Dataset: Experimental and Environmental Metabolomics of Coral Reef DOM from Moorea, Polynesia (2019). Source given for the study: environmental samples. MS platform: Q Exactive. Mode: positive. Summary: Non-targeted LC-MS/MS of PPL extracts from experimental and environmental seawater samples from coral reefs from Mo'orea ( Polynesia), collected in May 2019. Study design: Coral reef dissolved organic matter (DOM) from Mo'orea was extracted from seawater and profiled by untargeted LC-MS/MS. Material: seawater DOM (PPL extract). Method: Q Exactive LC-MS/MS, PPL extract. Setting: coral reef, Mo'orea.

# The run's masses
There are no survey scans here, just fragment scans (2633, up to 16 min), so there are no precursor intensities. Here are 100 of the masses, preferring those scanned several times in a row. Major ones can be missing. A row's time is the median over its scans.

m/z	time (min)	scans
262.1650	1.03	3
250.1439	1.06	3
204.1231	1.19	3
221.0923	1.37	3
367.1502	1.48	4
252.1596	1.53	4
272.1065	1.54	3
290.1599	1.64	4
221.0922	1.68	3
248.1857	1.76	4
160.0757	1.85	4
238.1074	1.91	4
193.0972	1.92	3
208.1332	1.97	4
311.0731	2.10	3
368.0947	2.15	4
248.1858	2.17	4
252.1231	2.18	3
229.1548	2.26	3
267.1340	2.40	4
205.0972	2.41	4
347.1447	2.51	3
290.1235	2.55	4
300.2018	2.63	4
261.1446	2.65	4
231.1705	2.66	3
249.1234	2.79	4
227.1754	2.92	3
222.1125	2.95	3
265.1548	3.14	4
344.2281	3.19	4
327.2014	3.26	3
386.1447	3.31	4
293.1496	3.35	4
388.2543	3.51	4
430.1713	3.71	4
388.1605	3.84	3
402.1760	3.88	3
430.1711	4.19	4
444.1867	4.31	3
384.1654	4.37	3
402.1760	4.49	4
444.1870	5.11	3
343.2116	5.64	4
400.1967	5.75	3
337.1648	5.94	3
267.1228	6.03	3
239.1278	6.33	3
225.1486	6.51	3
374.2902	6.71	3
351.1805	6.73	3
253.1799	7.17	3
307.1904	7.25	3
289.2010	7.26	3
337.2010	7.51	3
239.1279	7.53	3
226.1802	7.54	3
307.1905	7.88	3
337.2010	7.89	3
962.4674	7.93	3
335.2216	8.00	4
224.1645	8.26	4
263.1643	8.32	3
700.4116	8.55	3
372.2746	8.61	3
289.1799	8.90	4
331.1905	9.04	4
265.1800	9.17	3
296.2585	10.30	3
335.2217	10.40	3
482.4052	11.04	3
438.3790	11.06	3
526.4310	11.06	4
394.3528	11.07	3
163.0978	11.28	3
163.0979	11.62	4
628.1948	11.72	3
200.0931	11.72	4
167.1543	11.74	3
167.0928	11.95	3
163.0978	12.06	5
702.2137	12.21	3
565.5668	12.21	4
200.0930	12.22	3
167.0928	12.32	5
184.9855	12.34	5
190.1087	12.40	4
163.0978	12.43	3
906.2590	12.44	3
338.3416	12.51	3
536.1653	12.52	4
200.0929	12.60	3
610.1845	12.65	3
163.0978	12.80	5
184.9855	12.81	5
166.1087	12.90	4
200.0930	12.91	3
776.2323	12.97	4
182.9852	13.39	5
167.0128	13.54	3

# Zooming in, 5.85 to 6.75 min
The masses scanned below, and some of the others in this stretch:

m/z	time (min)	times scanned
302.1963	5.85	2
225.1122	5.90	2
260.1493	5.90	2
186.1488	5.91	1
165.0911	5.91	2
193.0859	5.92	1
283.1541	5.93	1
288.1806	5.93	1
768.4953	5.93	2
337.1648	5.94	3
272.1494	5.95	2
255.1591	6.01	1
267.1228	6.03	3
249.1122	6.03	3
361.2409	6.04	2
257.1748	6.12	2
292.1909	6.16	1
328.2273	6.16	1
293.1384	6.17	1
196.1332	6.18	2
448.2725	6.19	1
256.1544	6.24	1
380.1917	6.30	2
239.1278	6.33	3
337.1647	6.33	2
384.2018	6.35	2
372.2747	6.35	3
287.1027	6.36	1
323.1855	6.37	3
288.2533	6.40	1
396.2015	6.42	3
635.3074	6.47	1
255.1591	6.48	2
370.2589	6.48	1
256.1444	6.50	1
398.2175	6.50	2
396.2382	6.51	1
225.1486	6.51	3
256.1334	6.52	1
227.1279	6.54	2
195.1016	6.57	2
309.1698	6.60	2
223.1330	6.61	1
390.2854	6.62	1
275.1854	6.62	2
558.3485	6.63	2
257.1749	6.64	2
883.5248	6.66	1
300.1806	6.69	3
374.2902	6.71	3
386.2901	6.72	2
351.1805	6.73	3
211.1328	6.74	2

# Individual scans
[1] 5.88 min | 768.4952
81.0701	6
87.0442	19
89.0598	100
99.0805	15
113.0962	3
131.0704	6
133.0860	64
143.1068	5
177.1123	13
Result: Likely formula C34H70O17 ([M+NH4]+, ion C34H74NO17+). Estimated probability 0.92. Class: Organooxygen compounds.
Candidates for C34H70O17 [M+NH4]+, with the chance of each:
- CCC(CO)(COCCOCCOCCOCCOCCOCCOCCO)COCCOCCOCCOCCOCCOCCOCCO (in silico), p=7%
- CCC(COCCOCCOCCOCCO)(COCCOCCOCCOCCOCCO)COCCOCCOCCOCCOCCO (in silico), p=4%
- something else, p=89%
Peaks:
- 177.1123 C8H17O4+
- 143.1068 C8H15O2+
- 133.0860 C6H13O3+
- 131.0704 C6H11O3+
- 99.0805 C6H11O+
- 89.0598 C4H9O2+
- 87.0442 C4H7O2+
- 81.0701 C6H9+

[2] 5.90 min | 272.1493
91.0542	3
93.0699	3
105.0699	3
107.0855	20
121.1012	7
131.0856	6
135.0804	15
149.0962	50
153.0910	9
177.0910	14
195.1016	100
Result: The ion is C13H22NO5+. Estimated probability 1.00.
Peaks:
- 195.1016 C11H15O3+ (C2H7NO2 lost)
- 177.0910 C11H13O2+
- 153.0910 C9H13O2+
- 149.0962 C10H13O+
- 135.0804 C9H11O+
- 131.0856 C10H11+
- 121.1012 C9H13+
- 107.0855 C8H11+

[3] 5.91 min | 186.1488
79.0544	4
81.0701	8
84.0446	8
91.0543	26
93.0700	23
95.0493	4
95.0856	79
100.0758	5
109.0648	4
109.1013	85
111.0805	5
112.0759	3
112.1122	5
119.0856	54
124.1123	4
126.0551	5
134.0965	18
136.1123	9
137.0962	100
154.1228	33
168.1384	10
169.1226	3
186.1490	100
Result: The ion is C10H20NO2+. Estimated probability 1.00.
Peaks:
- 186.1490 C10H20NO2+ (precursor)
- 168.1384 C10H18NO+ (H2O lost)
- 154.1228 C9H16NO+ (CH4O lost)
- 137.0962 C9H13O+
- 136.1123 C9H14N+
- 134.0965 C9H12N+
- 124.1123 C8H14N+ (C2H6O2 lost)
- 119.0856 C9H11+
- 112.1122 C7H14N+ (C3H6O2 lost)
- 111.0805 C7H11O+ (C3H9NO lost)
- 109.1013 C8H13+ (C2H7NO2 lost)
- 100.0758 C5H10NO+ (C5H10O lost)
- 95.0856 C7H11+ (C3H9NO2 lost)
- 95.0493 C6H7O+
- 93.0700 C7H9+
- 91.0543 C7H7+
- 84.0446 C4H6NO+
- 81.0701 C6H9+
- 79.0544 C6H7+

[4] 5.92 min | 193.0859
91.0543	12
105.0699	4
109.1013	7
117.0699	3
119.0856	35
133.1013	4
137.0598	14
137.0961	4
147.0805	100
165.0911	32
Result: The ion is C11H13O3+. Estimated probability 1.00.
Peaks:
- 165.0911 C10H13O2+ (CO lost)
- 147.0805 C10H11O+ (CH2O2 lost)
- 137.0961 C9H13O+ (C2O2 lost)
- 137.0598 C8H9O2+ (C3H4O lost)
- 119.0856 C9H11+ (C2H2O3 lost)
- 109.1013 C8H13+ (C3O3 lost)
- 91.0543 C7H7+

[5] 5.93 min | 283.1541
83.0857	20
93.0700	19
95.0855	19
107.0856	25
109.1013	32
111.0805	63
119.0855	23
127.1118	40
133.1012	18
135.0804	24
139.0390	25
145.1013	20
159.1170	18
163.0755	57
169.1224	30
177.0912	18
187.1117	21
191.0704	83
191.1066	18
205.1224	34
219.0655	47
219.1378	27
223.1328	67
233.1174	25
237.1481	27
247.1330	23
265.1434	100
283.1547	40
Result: The ion is C15H23O5+. Estimated probability 1.00.
Peaks:
- 283.1547 C15H23O5+ (precursor)
- 265.1434 C15H21O4+ (H2O lost)
- 247.1330 C15H19O3+ (2 H2O lost)
- 237.1481 C14H21O3+ (CH2O2 lost)
- 233.1174 C14H17O3+
- 223.1328 C13H19O3+ (C2H4O2 lost)
- 219.1378 C14H19O2+ (CH2O2 + H2O lost)
- 205.1224 C13H17O2+ (C2H6O3 lost)
- 191.1066 C12H15O2+ (C3H8O3 lost)
- 187.1117 C13H15O+
- 177.0912 C11H13O2+
- 169.1224 C10H17O2+
- 163.0755 C10H11O2+
- 159.1170 C12H15+
- 145.1013 C11H13+
- 139.0390 C7H7O3+
- 135.0804 C9H11O+
- 133.1012 C10H13+
- 127.1118 C8H15O+
- 119.0855 C9H11+
- 111.0805 C7H11O+
- 109.1013 C8H13+
- 107.0856 C8H11+
- 95.0855 C7H11+
- 93.0700 C7H9+
- 83.0857 C6H11+

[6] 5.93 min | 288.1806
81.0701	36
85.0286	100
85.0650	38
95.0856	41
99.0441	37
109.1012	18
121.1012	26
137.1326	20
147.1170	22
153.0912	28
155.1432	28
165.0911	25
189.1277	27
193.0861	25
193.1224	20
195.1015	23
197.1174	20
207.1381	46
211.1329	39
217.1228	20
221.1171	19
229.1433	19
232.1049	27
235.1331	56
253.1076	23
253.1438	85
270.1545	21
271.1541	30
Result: The ion is C14H26NO5+. Estimated probability 0.99.
Peaks:
- 271.1541 C14H23O5+ (NH3 lost)
- 253.1438 C14H21O4+ (H2O + NH3 lost)
- 235.1331 C14H19O3+ (2 H2O + NH3 lost)
- 229.1433 C12H21O4+ (C2H5NO lost)
- 221.1171 C13H17O3+
- 217.1228 C14H17O2+
- 211.1329 C12H19O3+ (C2H7NO2 lost)
- 207.1381 C13H19O2+
- 197.1174 C11H17O3+ (C3H9NO2 lost)
- 195.1015 C11H15O3+
- 193.1224 C12H17O2+
- 193.0861 C11H13O3+
- 189.1277 C13H17O+
- 155.1432 C10H19O+
- 153.0912 C9H13O2+
- 147.1170 C11H15+
- 137.1326 C10H17+
- 121.1012 C9H13+
- 109.1012 C8H13+
- 99.0441 C5H7O2+
- 95.0856 C7H11+
- 85.0650 C5H9O+
- 85.0286 C4H5O2+
- 81.0701 C6H9+

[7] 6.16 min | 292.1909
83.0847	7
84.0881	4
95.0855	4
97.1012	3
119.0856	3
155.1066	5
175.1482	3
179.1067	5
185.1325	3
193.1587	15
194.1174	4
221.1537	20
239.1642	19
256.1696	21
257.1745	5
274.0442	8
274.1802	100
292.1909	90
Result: Likely formula C17H25NO3 ([M+H]+, ion C17H26NO3+). Estimated probability 0.72.
Peaks:
- 292.1909 C17H26NO3+ (precursor)
- 274.1802 C17H24NO2+ (H2O lost)
- 256.1696 C17H22NO+ (2 H2O lost)
- 239.1642 C14H23O3+ (C3H3N lost)
- 221.1537 C14H21O2+ (C3H5NO lost)
- 194.1174 C11H16NO2+ (C6H10O lost)
- 193.1587 C13H21O+ (C4H5NO2 lost)
- 179.1067 C11H15O2+
- 155.1066 C9H15O2+
- 83.0847 C6H11+

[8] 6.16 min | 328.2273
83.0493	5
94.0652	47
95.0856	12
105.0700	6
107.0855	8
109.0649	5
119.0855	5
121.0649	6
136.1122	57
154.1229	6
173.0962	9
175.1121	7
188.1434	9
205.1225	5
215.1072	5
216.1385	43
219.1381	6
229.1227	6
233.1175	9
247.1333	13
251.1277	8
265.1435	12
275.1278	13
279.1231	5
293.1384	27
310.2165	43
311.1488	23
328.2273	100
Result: Likely formula C21H29NO2 ([M+H]+, ion C21H30NO2+). Estimated probability 0.82.
Peaks:
- 328.2273 C21H30NO2+ (precursor)
- 310.2165 C21H28NO+ (H2O lost)
- 229.1227 C15H17O2+ (C6H13N lost)
- 219.1381 C14H19O2+
- 216.1385 C14H18NO+
- 215.1072 C14H15O2+
- 205.1225 C13H17O2+
- 188.1434 C13H18N+
- 175.1121 C12H15O+
- 173.0962 C12H13O+
- 154.1229 C9H16NO+
- 136.1122 C9H14N+
- 121.0649 C8H9O+
- 119.0855 C9H11+
- 109.0649 C7H9O+
- 107.0855 C8H11+
- 105.0700 C8H9+
- 95.0856 C7H11+
- 94.0652 C6H8N+
- 83.0493 C5H7O+

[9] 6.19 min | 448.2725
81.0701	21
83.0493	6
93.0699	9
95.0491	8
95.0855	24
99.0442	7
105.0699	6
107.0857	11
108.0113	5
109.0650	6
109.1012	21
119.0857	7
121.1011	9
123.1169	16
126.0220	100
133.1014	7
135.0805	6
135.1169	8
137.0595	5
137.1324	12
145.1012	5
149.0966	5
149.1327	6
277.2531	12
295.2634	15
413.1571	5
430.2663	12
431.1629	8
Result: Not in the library, but it fragments like FA 19:2 amide of taurine offset by +46.0055 = +CH2O2. That gives C22H41NO6S ([M+H]+). The formula is firmer than the structure.
Peaks:
- 277.2531 C19H33O+
- 149.1327 C11H17+
- 137.1324 C10H17+
- 137.0595 C8H9O2+
- 135.1169 C10H15+
- 133.1014 C10H13+
- 126.0220 C2H8NO3S+
- 123.1169 C9H15+
- 121.1011 C9H13+
- 119.0857 C9H11+
- 109.1012 C8H13+
- 108.0113 C2H6NO2S+
- 107.0857 C8H11+
- 105.0699 C8H9+
- 95.0855 C7H11+
- 93.0699 C7H9+
- 81.0701 C6H9+

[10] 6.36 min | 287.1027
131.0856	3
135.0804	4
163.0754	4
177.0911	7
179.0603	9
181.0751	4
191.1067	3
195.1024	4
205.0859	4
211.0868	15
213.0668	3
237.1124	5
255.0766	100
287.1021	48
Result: Likely formula C15H14N2O4 ([M+H]+, ion C15H15N2O4+). Estimated probability 0.75.
Candidates for C15H14N2O4 [M+H]+, with the chance of each:
- COC(OC)c1nc(C(=O)O)cc2c1[nH]c1ccccc12 (in silico), p=14%
- something else, p=86%
Peaks:
- 287.1021 C15H15N2O4+ (precursor)
- 255.0766 C14H11N2O3+ (CH4O lost)
- 211.0868 C13H11N2O+ (C2H4O3 lost)
- 179.0603 C12H7N2+
- 177.0911 C11H13O2+

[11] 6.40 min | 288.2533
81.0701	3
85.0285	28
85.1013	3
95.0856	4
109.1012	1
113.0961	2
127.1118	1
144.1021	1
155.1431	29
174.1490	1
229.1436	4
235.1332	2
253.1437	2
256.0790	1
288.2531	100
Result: The ion is C16H34NO3+. Estimated probability 0.94.
Peaks:
- 288.2531 C16H34NO3+ (precursor)
- 174.1490 C9H20NO2+
- 155.1431 C10H19O+
- 113.0961 C7H13O+
- 109.1012 C8H13+
- 95.0856 C7H11+
- 85.1013 C6H13+
- 85.0285 C4H5O2+
- 81.0701 C6H9+

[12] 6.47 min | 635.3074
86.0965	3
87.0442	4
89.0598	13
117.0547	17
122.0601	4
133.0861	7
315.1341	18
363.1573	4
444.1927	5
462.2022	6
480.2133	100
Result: Low-mass fragments fit 133.0861 C6H13O3+, 117.0547 C5H9O3+, 89.0598 C4H9O2+. Formula candidates: C34H43N4O8+ 0.15.

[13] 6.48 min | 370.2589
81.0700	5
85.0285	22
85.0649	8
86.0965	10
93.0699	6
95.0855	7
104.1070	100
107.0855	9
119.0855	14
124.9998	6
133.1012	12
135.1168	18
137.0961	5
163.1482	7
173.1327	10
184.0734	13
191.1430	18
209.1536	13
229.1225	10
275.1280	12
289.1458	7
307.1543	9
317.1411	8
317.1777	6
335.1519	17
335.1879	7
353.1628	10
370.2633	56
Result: Formula candidates: C20H36NO5+ 0.51. If C20H36NO5+: assigned ions: 209.1536 C13H21O2+, 191.1430 C13H19O+, 173.1327 C13H17+, 163.1482 C12H19+, 137.0961 C9H13O+, 135.1168 C10H15+, 133.1012 C10H13+, 119.0855 C9H11+, 107.0855 C8H11+, 104.1070 C5H14NO+, 95.0855 C7H11+, 93.0699 C7H9+, 86.0965 C5H12N+, 85.0649 C5H9O+, 85.0285 C4H5O2+, 81.0700 C6H9+.

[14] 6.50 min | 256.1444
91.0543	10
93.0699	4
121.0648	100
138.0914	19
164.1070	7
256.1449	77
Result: The ion is C15H18N3O+. Estimated probability 0.91.
Peaks:
- 256.1449 C15H18N3O+ (precursor)
- 164.1070 C10H14NO+ (C5H4N2 lost)
- 138.0914 C8H12NO+
- 121.0648 C8H9O+
- 91.0543 C7H7+

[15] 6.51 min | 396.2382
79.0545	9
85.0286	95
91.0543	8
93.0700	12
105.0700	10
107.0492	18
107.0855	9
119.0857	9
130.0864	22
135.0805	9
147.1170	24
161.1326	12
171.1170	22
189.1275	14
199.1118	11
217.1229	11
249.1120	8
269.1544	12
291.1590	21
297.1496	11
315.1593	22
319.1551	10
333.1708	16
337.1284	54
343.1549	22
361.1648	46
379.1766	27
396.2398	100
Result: Lipid: CAR 14:4;O2 (C21H33NO6, [M+H]+). The places of the oxygens and of any double bond are not determined.
Peaks:
- 396.2398 C21H34NO6+ (precursor)
- 333.1708 C19H25O5+
- 319.1551 C18H23O5+
- 315.1593 C19H23O4+
- 297.1496 C19H21O3+
- 291.1590 C17H23O4+
- 269.1544 C18H21O2+
- 249.1120 C14H17O4+
- 217.1229 C14H17O2+
- 199.1118 C14H15O+
- 189.1275 C13H17O+
- 171.1170 C13H15+
- 161.1326 C12H17+
- 147.1170 C11H15+
- 135.0805 C9H11O+
- 130.0864 C6H12NO2+
- 119.0857 C9H11+
- 107.0855 C8H11+
- 107.0492 C7H7O+
- 105.0700 C8H9+
- 93.0700 C7H9+
- 91.0543 C7H7+
- 85.0286 C4H5O2+
- 79.0545 C6H7+

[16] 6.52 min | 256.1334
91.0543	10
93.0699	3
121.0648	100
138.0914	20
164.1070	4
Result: [M+H]+ of C16H17NO2; best candidate, uncertain: N-[2-(4-hydroxyphenyl)ethyl]-2-phenylacetamide, O=C(Cc1ccccc1)NCCc1ccc(O)cc1. Estimated probability 0.67.
Candidates for C16H17NO2 [M+H]+, with the chance of each:
- N-[2-(4-hydroxyphenyl)ethyl]-2-phenylacetamide, O=C(Cc1ccccc1)NCCc1ccc(O)cc1, p=67%
- something else, p=33%
Peaks:
- 164.1070 C10H14NO+ (C6H4O lost)
- 138.0914 C8H12NO+
- 121.0648 C8H9O+
- 91.0543 C7H7+

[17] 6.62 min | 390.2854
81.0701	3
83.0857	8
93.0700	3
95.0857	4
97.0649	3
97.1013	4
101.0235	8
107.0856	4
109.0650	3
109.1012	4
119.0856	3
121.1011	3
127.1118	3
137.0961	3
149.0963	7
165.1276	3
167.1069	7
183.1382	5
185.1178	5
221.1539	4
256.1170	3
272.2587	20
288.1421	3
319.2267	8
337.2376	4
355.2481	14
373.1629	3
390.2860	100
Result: Best ion formula, uncertain: C20H40NO6+. This scan alone may not settle the call. Estimated probability 0.69.
Peaks:
- 390.2860 C20H40NO6+ (precursor)
- 355.2481 C20H35O5+ (H2O + NH3 lost)
- 337.2376 C20H33O4+ (2 H2O + NH3 lost)
- 319.2267 C20H31O3+
- 272.2587 C16H34NO2+
- 185.1178 C10H17O3+
- 183.1382 C11H19O2+
- 167.1069 C10H15O2+
- 165.1276 C11H17O+
- 149.0963 C10H13O+
- 137.0961 C9H13O+
- 127.1118 C8H15O+
- 121.1011 C9H13+
- 119.0856 C9H11+
- 109.1012 C8H13+
- 109.0650 C7H9O+
- 107.0856 C8H11+
- 101.0235 C4H5O3+
- 97.1013 C7H13+
- 97.0649 C6H9O+
- 95.0857 C7H11+
- 93.0700 C7H9+
- 83.0857 C6H11+
- 81.0701 C6H9+

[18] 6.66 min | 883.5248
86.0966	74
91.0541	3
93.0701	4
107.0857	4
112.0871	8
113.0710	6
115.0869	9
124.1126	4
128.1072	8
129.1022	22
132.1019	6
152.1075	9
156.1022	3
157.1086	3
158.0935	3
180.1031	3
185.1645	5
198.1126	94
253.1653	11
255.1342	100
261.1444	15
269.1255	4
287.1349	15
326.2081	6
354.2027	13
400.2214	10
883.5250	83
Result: Low-mass fragments fit 152.1075 C9H14NO+, 132.1019 C6H14NO2+, 129.1022 C6H13N2O+, 128.1072 C7H14NO+, 115.0869 C5H11N2O+, 113.0710 C5H9N2O+, 112.0871 C5H10N3+, 86.0966 C5H12N+. Often a marker: 86.0966 (leucine or isoleucine immonium); isomers are possible.

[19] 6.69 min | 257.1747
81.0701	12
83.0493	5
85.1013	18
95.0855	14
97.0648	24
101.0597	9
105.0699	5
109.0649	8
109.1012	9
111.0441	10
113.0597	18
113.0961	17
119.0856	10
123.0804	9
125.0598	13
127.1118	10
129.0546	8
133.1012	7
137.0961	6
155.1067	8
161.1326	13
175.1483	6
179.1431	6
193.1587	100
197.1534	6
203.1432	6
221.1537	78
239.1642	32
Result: The ion is C14H25O4+. Estimated probability 1.00.
Peaks:
- 239.1642 C14H23O3+ (H2O lost)
- 221.1537 C14H21O2+ (2 H2O lost)
- 203.1432 C14H19O+ (3 H2O lost)
- 197.1534 C12H21O2+ (C2H4O2 lost)
- 193.1587 C13H21O+ (CH2O2 + H2O lost)
- 179.1431 C12H19O+ (C2H6O3 lost)
- 175.1483 C13H19+
- 161.1326 C12H17+
- 155.1067 C9H15O2+
- 137.0961 C9H13O+
- 133.1012 C10H13+
- 129.0546 C6H9O3+
- 127.1118 C8H15O+
- 125.0598 C7H9O2+
- 123.0804 C8H11O+
- 119.0856 C9H11+
- 113.0961 C7H13O+
- 113.0597 C6H9O2+
- 111.0441 C6H7O2+
- 109.1012 C8H13+
- 109.0649 C7H9O+
- 105.0699 C8H9+
- 101.0597 C5H9O2+
- 97.0648 C6H9O+
- 95.0855 C7H11+
- 85.1013 C6H13+
- 83.0493 C5H7O+
- 81.0701 C6H9+

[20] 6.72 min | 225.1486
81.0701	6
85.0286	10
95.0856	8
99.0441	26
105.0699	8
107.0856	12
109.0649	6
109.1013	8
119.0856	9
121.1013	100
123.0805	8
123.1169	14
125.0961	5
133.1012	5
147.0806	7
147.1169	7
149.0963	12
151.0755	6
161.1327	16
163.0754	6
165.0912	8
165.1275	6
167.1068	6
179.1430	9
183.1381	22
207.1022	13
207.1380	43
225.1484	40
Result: Likely formula C13H20O3 ([M+H]+, ion C13H21O3+). Estimated probability 0.91.
Peaks:
- 225.1484 C13H21O3+ (precursor)
- 207.1380 C13H19O2+ (H2O lost)
- 183.1381 C11H19O2+ (C2H2O lost)
- 179.1430 C12H19O+ (CH2O2 lost)
- 167.1068 C10H15O2+ (C3H6O lost)
- 165.1275 C11H17O+ (C2H4O2 lost)
- 165.0912 C10H13O2+ (C3H8O lost)
- 163.0754 C10H11O2+
- 161.1327 C12H17+ (CH2O2 + H2O lost)
- 151.0755 C9H11O2+ (C4H10O lost)
- 149.0963 C10H13O+ (C3H8O2 lost)
- 147.1169 C11H15+ (C2H6O3 lost)
- 147.0806 C10H11O+
- 133.1012 C10H13+ (C3H8O3 lost)
- 125.0961 C8H13O+
- 123.1169 C9H15+
- 123.0805 C8H11O+
- 121.1013 C9H13+
- 119.0856 C9H11+
- 109.1013 C8H13+
- 109.0649 C7H9O+
- 107.0856 C8H11+
- 105.0699 C8H9+
- 99.0441 C5H7O2+
- 95.0856 C7H11+
- 85.0286 C4H5O2+
- 81.0701 C6H9+

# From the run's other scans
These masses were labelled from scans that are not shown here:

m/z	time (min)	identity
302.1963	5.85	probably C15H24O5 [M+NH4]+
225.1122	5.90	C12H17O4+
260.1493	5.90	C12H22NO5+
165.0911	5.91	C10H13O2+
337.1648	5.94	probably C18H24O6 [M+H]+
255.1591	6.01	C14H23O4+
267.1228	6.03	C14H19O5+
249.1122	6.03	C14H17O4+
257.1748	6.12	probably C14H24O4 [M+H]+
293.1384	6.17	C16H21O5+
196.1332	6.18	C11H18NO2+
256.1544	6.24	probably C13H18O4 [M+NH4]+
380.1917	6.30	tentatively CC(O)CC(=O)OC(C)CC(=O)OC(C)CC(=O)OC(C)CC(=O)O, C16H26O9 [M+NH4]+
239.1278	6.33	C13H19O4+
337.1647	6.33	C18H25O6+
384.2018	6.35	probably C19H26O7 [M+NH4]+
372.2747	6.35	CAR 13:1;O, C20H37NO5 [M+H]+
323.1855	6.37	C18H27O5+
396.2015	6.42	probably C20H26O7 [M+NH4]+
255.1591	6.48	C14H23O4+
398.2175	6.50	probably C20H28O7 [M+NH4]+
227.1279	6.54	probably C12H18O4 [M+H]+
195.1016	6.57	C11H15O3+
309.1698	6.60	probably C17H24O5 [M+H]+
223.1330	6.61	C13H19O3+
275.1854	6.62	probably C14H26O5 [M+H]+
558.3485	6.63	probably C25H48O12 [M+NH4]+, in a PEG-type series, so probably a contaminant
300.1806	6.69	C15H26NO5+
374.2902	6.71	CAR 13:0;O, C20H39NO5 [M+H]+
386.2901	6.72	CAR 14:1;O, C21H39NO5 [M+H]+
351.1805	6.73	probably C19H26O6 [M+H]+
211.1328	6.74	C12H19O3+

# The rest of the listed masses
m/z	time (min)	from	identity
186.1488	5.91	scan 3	C10H20NO2+
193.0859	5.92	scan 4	C11H13O3+
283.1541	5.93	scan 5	C15H23O5+
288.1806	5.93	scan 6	C14H26NO5+
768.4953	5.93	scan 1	probably C34H70O17 [M+NH4]+, in a PEG-type series, so probably a contaminant
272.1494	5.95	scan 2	C13H22NO5+
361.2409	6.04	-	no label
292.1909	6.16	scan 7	probably C17H25NO3 [M+H]+
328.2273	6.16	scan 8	probably C21H29NO2 [M+H]+
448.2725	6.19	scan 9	probably C22H41NO6S [M+H]+
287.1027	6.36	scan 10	probably C15H14N2O4 [M+H]+
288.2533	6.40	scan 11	C16H34NO3+
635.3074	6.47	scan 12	no label
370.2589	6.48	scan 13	no label
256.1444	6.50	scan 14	C15H18N3O+
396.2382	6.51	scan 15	CAR 14:4;O2, C21H33NO6 [M+H]+
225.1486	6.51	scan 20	probably C13H20O3 [M+H]+
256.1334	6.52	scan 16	tentatively N-[2-(4-hydroxyphenyl)ethyl]-2-phenylacetamide, C16H17NO2 [M+H]+
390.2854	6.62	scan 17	tentatively C20H40NO6+
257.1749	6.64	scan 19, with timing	probably [M+H-H2O]+ of the molecule that gives 275.1854 (C14H26O5)
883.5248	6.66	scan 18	no label

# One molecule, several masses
- At 6.62 min, 2 masses probably come from one molecule, C14H26O5: 275.1854 [M+H]+ and 257.1749 [M+H-H2O]+.